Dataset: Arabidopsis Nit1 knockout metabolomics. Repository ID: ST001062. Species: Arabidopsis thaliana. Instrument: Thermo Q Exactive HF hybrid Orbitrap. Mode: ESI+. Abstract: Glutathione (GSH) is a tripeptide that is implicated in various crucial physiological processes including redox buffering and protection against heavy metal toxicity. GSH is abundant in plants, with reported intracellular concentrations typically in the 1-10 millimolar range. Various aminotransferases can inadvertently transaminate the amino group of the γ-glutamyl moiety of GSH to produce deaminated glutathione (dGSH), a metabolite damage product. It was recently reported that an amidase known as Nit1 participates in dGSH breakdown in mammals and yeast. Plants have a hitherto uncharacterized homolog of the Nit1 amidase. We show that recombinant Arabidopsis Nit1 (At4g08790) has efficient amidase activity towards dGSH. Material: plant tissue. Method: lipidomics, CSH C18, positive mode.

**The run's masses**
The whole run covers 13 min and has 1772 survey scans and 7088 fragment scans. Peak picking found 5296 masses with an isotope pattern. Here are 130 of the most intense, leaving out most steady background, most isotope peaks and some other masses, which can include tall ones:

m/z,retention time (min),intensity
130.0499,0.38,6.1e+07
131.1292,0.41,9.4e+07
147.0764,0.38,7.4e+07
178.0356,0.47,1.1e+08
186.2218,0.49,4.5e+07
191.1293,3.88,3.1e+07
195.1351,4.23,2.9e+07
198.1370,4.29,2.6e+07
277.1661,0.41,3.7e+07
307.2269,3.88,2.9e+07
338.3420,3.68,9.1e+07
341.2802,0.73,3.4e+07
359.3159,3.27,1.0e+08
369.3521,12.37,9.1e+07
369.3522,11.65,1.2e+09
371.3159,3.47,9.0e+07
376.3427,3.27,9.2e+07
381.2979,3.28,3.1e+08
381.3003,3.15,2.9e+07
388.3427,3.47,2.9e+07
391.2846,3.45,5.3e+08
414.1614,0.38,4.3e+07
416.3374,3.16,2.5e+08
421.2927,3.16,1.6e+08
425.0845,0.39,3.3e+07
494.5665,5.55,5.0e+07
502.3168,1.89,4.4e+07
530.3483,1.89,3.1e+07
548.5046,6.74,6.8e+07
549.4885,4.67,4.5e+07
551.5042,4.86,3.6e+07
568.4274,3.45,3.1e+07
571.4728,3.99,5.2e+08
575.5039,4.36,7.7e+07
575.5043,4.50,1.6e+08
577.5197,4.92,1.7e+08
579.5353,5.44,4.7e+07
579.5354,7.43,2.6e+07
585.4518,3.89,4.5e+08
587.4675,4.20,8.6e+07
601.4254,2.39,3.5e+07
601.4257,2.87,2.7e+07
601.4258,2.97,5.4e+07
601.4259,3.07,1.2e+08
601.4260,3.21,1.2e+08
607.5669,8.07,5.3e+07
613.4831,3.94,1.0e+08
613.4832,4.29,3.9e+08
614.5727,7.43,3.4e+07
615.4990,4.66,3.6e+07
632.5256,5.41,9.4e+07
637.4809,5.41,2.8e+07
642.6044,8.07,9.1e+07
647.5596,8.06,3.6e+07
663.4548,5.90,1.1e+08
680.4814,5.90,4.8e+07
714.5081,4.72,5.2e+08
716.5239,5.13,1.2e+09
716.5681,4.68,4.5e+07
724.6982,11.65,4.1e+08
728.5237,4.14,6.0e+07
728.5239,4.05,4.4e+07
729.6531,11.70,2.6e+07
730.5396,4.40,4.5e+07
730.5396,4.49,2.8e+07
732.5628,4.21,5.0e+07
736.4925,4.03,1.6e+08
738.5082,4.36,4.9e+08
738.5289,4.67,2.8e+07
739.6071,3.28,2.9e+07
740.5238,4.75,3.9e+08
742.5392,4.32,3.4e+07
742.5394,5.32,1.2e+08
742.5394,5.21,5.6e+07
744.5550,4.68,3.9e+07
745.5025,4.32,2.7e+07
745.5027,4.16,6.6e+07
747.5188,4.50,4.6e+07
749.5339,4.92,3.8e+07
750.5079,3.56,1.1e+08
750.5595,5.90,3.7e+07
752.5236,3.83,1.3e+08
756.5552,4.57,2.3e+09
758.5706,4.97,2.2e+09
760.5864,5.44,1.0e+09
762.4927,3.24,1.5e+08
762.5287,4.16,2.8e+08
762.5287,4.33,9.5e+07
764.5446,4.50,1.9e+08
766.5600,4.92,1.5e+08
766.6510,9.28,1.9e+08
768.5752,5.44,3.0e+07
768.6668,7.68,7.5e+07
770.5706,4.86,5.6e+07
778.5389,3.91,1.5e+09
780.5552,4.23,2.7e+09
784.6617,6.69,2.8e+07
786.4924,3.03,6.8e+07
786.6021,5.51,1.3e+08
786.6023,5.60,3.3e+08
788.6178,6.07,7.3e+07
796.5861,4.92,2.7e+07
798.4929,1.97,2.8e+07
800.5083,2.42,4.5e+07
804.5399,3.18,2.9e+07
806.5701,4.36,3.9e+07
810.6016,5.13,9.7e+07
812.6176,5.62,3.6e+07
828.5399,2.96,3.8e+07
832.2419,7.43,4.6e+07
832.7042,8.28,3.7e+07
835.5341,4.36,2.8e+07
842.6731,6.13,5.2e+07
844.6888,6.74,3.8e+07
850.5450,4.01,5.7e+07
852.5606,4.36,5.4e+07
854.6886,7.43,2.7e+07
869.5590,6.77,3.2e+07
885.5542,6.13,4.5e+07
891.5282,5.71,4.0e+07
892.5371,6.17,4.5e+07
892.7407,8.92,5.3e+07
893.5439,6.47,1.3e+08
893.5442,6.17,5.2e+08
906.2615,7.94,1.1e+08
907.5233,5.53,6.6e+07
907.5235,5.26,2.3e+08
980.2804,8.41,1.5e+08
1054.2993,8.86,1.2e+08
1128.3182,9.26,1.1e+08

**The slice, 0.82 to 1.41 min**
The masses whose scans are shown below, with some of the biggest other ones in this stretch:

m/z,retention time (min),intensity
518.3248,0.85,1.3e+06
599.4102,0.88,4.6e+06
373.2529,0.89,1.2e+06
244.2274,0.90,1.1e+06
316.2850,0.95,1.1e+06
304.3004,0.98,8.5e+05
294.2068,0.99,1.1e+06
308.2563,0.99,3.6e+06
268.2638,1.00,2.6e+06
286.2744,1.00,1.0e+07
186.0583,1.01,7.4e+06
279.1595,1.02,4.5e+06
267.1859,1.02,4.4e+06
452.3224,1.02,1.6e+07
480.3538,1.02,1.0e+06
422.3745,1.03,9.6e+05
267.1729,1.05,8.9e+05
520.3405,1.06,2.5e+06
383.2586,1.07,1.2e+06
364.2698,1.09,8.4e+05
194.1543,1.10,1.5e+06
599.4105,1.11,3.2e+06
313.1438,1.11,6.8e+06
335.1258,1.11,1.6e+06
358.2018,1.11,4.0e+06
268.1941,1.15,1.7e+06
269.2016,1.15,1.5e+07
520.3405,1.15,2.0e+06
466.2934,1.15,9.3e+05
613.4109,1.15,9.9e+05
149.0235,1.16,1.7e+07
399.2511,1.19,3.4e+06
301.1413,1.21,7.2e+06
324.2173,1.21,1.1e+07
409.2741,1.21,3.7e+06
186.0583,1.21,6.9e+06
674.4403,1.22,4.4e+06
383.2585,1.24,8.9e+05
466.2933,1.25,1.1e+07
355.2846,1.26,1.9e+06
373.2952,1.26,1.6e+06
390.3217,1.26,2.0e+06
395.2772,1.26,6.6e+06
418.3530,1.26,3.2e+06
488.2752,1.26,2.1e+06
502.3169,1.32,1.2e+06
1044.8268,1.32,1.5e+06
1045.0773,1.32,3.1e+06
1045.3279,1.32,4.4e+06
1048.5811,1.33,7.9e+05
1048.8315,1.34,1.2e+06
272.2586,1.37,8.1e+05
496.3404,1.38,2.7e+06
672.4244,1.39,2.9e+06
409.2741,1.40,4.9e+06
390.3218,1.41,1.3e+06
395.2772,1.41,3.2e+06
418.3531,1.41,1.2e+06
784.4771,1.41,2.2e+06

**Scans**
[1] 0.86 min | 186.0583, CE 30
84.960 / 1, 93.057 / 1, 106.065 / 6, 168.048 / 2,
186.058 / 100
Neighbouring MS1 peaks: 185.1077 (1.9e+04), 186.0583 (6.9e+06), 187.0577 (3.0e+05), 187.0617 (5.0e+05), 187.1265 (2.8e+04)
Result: Ion formula probably C8H12NO2S+. The call may need more than this one scan. Confidence 0.75.
Fragment ions: 93.057 C6H7N+•; 106.065 C7H8N+ (loss of CH4O2S); 168.048 C8H10NOS+ (loss of H2O); 186.058 precursor

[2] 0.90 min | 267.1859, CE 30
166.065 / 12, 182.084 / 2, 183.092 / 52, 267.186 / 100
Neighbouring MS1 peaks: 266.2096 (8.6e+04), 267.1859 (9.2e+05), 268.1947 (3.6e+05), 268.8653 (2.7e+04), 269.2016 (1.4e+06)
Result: Ion formula C18H23N2+; adduct and structure open. Confidence 1.00.
Fragment ions: 166.065 C12H8N+; 183.092 C12H11N2+ (loss of C6H12); 267.186 precursor
Chance of each structure for C18H22N2 [M+H]+: 30% CC(C)CC(C)N=C1C=CC(=Nc2ccccc2)C=C1; 4% CCC(C)C(C)N=C1C=CC(=Nc2ccccc2)C=C1; 66% none of these

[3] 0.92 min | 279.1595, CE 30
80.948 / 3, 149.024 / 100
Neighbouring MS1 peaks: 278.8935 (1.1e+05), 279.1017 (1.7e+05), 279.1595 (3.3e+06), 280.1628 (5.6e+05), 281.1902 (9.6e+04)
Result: Tentatively Dibutyl phthalate, CCCCOC(=O)c1ccccc1C(=O)OCCCC or a related isomer (C16H22O4, [M+H]+). Confidence 0.50. Class: Benzene and substituted derivatives.
Fragment ions: 149.024 C8H5O3+

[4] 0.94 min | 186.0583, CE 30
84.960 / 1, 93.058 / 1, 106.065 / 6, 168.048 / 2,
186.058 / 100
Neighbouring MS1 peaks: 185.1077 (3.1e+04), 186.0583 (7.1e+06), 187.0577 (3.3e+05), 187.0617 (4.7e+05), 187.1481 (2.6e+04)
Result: Ion formula probably C8H12NO2S+. The call may need more than this one scan. Confidence 0.74.
Fragment ions: 93.058 C6H7N+•; 106.065 C7H8N+ (loss of CH4O2S); 168.048 C8H10NOS+ (loss of H2O); 186.058 precursor

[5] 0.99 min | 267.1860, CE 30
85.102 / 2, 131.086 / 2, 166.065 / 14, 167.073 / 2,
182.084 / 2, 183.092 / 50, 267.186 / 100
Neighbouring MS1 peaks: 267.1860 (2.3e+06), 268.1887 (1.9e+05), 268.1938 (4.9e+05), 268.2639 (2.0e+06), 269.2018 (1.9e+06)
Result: Ion formula C18H23N2+; adduct and structure open. Confidence 1.00.
Fragment ions: 131.086 C10H11+; 166.065 C12H8N+; 183.092 C12H11N2+ (loss of C6H12); 267.186 precursor
Chance of each structure for C18H22N2 [M+H]+: 30% CC(C)CC(C)N=C1C=CC(=Nc2ccccc2)C=C1; 4% CCC(C)C(C)N=C1C=CC(=Nc2ccccc2)C=C1; 66% none of these

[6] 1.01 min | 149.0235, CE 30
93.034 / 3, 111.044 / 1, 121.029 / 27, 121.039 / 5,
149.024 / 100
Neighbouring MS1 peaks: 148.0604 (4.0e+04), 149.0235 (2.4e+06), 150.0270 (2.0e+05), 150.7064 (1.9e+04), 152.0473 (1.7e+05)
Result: Ion formula C8H5O3+; adduct and structure open. May be an in-source fragment. Confidence 1.00.
Fragment ions: 93.034 C6H5O+ (loss of C2O2); 121.029 C7H5O2+ (loss of CO); 149.024 precursor

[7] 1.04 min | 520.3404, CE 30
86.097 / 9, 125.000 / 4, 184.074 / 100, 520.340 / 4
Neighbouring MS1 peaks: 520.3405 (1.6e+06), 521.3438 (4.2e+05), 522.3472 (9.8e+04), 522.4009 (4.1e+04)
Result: C26H51NO7P+; most likely C26H50NO7P as [M+H]+. No structure assigned. Confidence 0.92.
Fragment ions: 86.097 C5H12N+; 184.074 C5H15NO4P+; 520.340 precursor

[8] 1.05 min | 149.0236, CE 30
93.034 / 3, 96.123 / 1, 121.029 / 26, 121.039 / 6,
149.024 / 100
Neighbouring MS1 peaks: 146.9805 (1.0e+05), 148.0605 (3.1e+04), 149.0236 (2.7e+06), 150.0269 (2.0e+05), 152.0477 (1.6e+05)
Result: Ion formula C8H5O3+; adduct and structure open. May be an in-source fragment. Confidence 1.00.
Fragment ions: 93.034 C6H5O+ (loss of C2O2); 121.029 C7H5O2+ (loss of CO); 149.024 precursor

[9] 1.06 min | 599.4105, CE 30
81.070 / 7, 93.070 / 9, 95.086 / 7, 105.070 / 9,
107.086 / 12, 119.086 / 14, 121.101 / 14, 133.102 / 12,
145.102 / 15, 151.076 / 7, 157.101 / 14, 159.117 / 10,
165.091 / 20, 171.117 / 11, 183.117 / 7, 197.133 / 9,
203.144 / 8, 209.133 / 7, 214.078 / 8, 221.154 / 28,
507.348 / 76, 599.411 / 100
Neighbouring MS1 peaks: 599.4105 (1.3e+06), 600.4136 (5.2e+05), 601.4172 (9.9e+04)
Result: Ion formula C40H55O4+; adduct and structure open. Confidence 0.99. Class: Prenol lipids.
Fragment ions: 81.070 C6H9+; 93.070 C7H9+; 95.086 C7H11+; 105.070 C8H9+; 107.086 C8H11+; 119.086 C9H11+; 121.101 C9H13+; 133.102 C10H13+; 145.102 C11H13+; 151.076 C9H11O2+; 157.101 C12H13+; 159.117 C12H15+; 165.091 C10H13O2+; 171.117 C13H15+; 183.117 C14H15+; 197.133 C15H17+; 203.144 C14H19O+; 209.133 C16H17+; 214.078 C17H10+•; 221.154 C14H21O2+; 507.348 C33H47O4+ (loss of C7H8); 599.411 precursor

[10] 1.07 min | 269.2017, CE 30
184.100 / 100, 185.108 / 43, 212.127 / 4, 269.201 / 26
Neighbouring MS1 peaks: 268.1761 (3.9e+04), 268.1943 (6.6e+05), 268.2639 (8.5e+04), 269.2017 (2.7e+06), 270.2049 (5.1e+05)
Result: [M+H]+ of C18H24N2: 6PPD, CC(C)CC(C)Nc1ccc(Nc2ccccc2)cc1. Confidence 0.97.
Fragment ions: 184.100 C12H12N2+•; 185.108 C12H13N2+ (loss of C6H12); 269.201 precursor
Chance of each structure for C18H24N2 [M+H]+: 97% 6PPD, CC(C)CC(C)Nc1ccc(Nc2ccccc2)cc1; 3% none of these

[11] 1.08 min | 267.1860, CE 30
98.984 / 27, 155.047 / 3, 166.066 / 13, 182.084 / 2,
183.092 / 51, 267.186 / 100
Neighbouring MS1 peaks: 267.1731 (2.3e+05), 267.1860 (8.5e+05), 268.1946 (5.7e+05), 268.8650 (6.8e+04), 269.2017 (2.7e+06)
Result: C18H23N2+; most likely C18H22N2 as [M+H]+. No structure assigned. Confidence 0.91.
Fragment ions: 166.066 C12H8N+; 183.092 C12H11N2+ (loss of C6H12); 267.186 precursor

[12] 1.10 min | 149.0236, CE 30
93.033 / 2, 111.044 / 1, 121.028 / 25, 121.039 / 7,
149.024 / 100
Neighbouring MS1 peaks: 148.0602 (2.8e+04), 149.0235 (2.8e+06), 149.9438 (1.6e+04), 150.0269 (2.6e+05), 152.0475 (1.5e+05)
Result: Ion formula C8H5O3+; adduct and structure open. May be an in-source fragment. Confidence 1.00.
Fragment ions: 93.033 C6H5O+ (loss of C2O2); 121.028 C7H5O2+ (loss of CO); 149.024 precursor

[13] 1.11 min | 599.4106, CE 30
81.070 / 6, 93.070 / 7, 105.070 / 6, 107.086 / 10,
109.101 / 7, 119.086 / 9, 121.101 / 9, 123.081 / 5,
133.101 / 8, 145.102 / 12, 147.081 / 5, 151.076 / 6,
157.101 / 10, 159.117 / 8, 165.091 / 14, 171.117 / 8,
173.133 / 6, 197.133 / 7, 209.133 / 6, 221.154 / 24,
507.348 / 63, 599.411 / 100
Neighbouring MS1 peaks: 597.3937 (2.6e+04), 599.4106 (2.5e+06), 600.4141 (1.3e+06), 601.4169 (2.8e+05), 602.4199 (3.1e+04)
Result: Ion formula C40H55O4+; adduct and structure open. Confidence 0.99.
Fragment ions: 81.070 C6H9+; 93.070 C7H9+; 105.070 C8H9+; 107.086 C8H11+; 109.101 C8H13+; 119.086 C9H11+; 121.101 C9H13+; 123.081 C8H11O+; 133.101 C10H13+; 145.102 C11H13+; 147.081 C10H11O+; 151.076 C9H11O2+; 157.101 C12H13+; 159.117 C12H15+; 165.091 C10H13O2+; 171.117 C13H15+; 173.133 C13H17+; 197.133 C15H17+; 209.133 C16H17+; 221.154 C14H21O2+; 507.348 C33H47O4+ (loss of C7H8); 599.411 precursor

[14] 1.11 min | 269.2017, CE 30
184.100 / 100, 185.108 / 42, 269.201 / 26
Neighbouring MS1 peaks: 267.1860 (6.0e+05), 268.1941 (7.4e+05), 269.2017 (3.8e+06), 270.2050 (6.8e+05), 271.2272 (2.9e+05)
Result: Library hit: 6PPD; C18H24N2; [M+H]+; CC(C)CC(C)Nc1ccc(Nc2ccccc2)cc1.
Fragment ions: 184.100 C12H12N2+•; 185.108 C12H13N2+ (loss of C6H12); 269.201 precursor

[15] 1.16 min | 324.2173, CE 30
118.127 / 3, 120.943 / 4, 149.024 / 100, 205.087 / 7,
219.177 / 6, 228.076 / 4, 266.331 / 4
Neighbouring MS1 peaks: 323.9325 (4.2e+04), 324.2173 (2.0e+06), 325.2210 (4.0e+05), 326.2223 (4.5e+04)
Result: [M+NH4]+ of C18H26O4; probably Dipentyl phthalate, CCCCCOC(=O)c1ccccc1C(=O)OCCCCC or a near isomer. Confidence 0.80. Class: Benzene and substituted derivatives.
Fragment ions: 149.024 C8H5O3+

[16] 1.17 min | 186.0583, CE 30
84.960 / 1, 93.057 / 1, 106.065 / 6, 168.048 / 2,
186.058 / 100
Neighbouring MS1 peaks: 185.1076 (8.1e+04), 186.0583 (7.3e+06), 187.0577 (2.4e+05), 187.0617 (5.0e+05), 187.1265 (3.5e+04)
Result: Ion formula probably C8H12NO2S+. The call may need more than this one scan. Confidence 0.75.
Fragment ions: 93.057 C6H7N+•; 106.065 C7H8N+ (loss of CH4O2S); 168.048 C8H10NOS+ (loss of H2O); 186.058 precursor

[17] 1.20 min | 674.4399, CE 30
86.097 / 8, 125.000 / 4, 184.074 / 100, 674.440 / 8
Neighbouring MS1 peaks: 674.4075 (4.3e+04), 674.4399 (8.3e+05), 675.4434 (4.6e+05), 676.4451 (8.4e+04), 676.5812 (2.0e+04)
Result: Ion formula probably C35H65NO9P+. Confidence 0.90. Class: Glycerophospholipids.
Fragment ions: 86.097 C5H12N+; 184.074 C5H15NO4P+; 674.440 precursor

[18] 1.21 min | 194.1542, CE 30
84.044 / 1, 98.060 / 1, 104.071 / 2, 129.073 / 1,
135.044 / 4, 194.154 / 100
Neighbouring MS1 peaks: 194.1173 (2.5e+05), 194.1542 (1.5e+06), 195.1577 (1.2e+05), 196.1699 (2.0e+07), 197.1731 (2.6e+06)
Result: Ion formula probably C12H20NO+. The call may need more than this one scan.

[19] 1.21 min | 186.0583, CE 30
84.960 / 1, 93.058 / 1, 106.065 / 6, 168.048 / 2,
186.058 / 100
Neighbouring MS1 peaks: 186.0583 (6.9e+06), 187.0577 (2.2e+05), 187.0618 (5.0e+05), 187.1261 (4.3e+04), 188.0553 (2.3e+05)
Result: Ion formula probably C8H12NO2S+. The call may need more than this one scan. Confidence 0.69.
Fragment ions: 93.058 C6H7N+•; 106.065 C7H8N+ (loss of CH4O2S); 168.048 C8H10NOS+ (loss of H2O); 186.058 precursor

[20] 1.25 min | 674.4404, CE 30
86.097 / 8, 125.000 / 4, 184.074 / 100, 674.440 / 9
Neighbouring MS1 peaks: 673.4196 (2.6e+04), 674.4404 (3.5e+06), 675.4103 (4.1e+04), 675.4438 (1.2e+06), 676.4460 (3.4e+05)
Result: Ion formula probably C35H65NO9P+. Confidence 0.90.
Fragment ions: 86.097 C5H12N+; 184.074 C5H15NO4P+; 674.440 precursor

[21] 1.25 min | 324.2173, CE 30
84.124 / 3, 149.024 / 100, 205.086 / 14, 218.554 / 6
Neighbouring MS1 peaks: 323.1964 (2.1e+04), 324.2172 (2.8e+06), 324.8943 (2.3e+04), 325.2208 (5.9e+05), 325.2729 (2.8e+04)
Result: Ion formula probably C18H30NO4+. Confidence 0.67. Class: Benzene and substituted derivatives.
Fragment ions: 149.024 C8H5O3+

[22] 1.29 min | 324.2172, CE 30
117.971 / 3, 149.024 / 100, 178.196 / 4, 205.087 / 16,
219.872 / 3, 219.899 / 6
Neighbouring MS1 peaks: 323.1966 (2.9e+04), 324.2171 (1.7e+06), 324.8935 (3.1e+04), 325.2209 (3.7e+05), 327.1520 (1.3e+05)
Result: Ion formula probably C18H30NO4+. Confidence 0.73. Class: Benzene and substituted derivatives.
Fragment ions: 149.024 C8H5O3+

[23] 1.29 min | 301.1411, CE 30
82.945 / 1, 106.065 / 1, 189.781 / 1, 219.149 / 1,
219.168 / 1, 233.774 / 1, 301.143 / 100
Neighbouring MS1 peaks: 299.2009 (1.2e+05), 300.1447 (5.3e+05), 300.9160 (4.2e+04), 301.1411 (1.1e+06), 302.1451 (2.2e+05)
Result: Ion formula C16H22NaO4+; adduct and structure open. Another ion of the same compound would help confirm this.

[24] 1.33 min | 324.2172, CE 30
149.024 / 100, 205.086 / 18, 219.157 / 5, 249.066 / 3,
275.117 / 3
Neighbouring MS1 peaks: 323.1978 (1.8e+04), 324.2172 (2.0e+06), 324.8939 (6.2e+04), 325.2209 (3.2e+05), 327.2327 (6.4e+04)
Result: [M+NH4]+ of C18H26O4; probably Dipentyl phthalate, CCCCCOC(=O)c1ccccc1C(=O)OCCCCC or a near isomer. Confidence 0.83. Class: Benzene and substituted derivatives.
Fragment ions: 149.024 C8H5O3+

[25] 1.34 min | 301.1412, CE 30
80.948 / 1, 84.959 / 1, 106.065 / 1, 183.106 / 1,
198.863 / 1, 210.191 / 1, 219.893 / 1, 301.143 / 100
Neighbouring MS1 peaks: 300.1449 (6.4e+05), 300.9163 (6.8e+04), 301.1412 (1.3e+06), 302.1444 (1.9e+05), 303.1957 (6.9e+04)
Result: Ion formula C16H22NaO4+; adduct and structure open. Another ion of the same compound would help confirm this.

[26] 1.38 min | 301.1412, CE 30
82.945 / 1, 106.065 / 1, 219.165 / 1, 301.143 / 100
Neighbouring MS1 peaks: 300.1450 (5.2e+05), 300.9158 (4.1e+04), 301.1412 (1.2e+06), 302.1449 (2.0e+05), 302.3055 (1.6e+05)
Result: Ion formula C16H22NaO4+; adduct and structure open. Another ion of the same compound would help confirm this.

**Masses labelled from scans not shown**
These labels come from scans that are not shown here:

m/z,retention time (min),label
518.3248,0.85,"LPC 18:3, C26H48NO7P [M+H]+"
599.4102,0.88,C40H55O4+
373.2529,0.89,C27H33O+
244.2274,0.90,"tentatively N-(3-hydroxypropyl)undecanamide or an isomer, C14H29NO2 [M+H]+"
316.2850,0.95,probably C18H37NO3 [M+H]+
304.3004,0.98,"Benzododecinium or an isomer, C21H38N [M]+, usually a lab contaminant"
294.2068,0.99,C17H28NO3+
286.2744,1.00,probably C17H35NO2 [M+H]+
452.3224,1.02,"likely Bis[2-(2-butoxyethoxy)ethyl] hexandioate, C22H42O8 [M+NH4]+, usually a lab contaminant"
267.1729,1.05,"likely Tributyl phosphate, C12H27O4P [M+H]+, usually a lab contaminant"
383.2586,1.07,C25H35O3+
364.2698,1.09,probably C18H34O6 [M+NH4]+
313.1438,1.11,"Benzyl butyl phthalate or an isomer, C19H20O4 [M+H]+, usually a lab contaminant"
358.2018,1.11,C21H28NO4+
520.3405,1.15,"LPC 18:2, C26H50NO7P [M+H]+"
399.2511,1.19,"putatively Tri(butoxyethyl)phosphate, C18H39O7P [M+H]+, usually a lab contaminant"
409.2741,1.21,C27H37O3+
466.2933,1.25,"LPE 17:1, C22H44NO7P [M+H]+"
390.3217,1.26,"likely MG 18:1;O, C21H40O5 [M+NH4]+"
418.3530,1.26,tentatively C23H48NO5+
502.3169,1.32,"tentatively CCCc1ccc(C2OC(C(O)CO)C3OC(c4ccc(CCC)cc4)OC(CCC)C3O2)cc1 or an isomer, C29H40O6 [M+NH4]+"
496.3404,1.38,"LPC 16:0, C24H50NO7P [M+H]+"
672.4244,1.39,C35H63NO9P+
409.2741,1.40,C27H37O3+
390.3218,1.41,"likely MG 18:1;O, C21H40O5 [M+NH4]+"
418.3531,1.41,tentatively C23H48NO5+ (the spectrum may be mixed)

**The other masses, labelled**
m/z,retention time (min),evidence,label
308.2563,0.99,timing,probably [M+Na]+ of the molecule that gives 286.2744 (C17H35NO2)
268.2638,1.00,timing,probably [M+H-H2O]+ of the molecule that gives 286.2744 (C17H35NO2)
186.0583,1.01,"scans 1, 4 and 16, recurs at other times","tentatively C8H12NO2S+ (perhaps background, or a peak's tail)"
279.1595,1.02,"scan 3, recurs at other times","tentatively Dibutyl phthalate or an isomer, C16H22O4 [M+H]+, usually a lab contaminant (perhaps background, or a peak's tail)"
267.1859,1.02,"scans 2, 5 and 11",probably C18H22N2 [M+H]+
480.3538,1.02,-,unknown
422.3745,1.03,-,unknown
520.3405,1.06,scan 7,probably C26H50NO7P [M+H]+
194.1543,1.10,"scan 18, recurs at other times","tentatively C12H20NO+ (perhaps background, or a peak's tail)"
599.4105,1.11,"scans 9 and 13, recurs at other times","C40H55O4+ (perhaps background, or a peak's tail)"
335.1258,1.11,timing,"probably [M+Na]+ of the molecule that gives 313.1438 (Benzyl butyl phthalate or an isomer), usually a lab contaminant"
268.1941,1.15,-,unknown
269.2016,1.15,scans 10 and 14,"6PPD, C18H24N2 [M+H]+, usually a lab contaminant"
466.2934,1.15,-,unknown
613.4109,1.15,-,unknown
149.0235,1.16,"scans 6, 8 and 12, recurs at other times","C8H5O3+ (perhaps background, or a peak's tail)"
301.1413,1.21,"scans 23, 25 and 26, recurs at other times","probably C16H22NaO4+ (perhaps background, or a peak's tail)"
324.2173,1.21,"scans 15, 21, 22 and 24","likely Dipentyl phthalate or an isomer, C18H26O4 [M+NH4]+, usually a lab contaminant"
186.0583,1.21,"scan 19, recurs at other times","tentatively C8H12NO2S+ (perhaps background, or a peak's tail)"
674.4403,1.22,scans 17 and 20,tentatively C35H65NO9P+
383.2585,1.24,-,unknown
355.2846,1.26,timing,probably [M+H-H2O]+ of the molecule that gives 390.3217 (likely MG 18:1;O)
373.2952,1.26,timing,probably [M+H]+ of the molecule that gives 390.3217 (likely MG 18:1;O)
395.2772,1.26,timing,probably [M+Na]+ of the molecule that gives 390.3217 (likely MG 18:1;O)
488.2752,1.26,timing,probably [M+Na]+ of the molecule that gives 466.2933 (LPE 17:1)
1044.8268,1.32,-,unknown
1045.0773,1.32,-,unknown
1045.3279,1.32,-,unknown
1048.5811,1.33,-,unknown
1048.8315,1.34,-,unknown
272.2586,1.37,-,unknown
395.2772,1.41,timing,probably [M+Na]+ of the molecule that gives 390.3218 (likely MG 18:1;O)
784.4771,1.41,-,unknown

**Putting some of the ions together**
- At 1.00 min, 3 masses probably come from one molecule, C17H35NO2: 286.2744 [M+H]+, 308.2563 [M+Na]+ and 268.2638 [M+H-H2O]+.
- At 1.11 min, 2 masses probably come from one molecule, Benzyl butyl phthalate or an isomer (C19H20O4), usually a lab contaminant: 313.1438 [M+H]+ and 335.1258 [M+Na]+.
- At 1.25 min, 2 masses probably come from one molecule, LPE 17:1 (C22H44NO7P): 466.2933 [M+H]+ and 488.2752 [M+Na]+.
- At 1.26 min, 4 masses probably come from one molecule, likely MG 18:1;O (C21H40O5): 390.3217 [M+NH4]+, 373.2952 [M+H]+, 395.2772 [M+Na]+ and 355.2846 [M+H-H2O]+.
- At 1.41 min, 2 masses probably come from one molecule, likely MG 18:1;O (C21H40O5): 390.3218 [M+NH4]+ and 395.2772 [M+Na]+.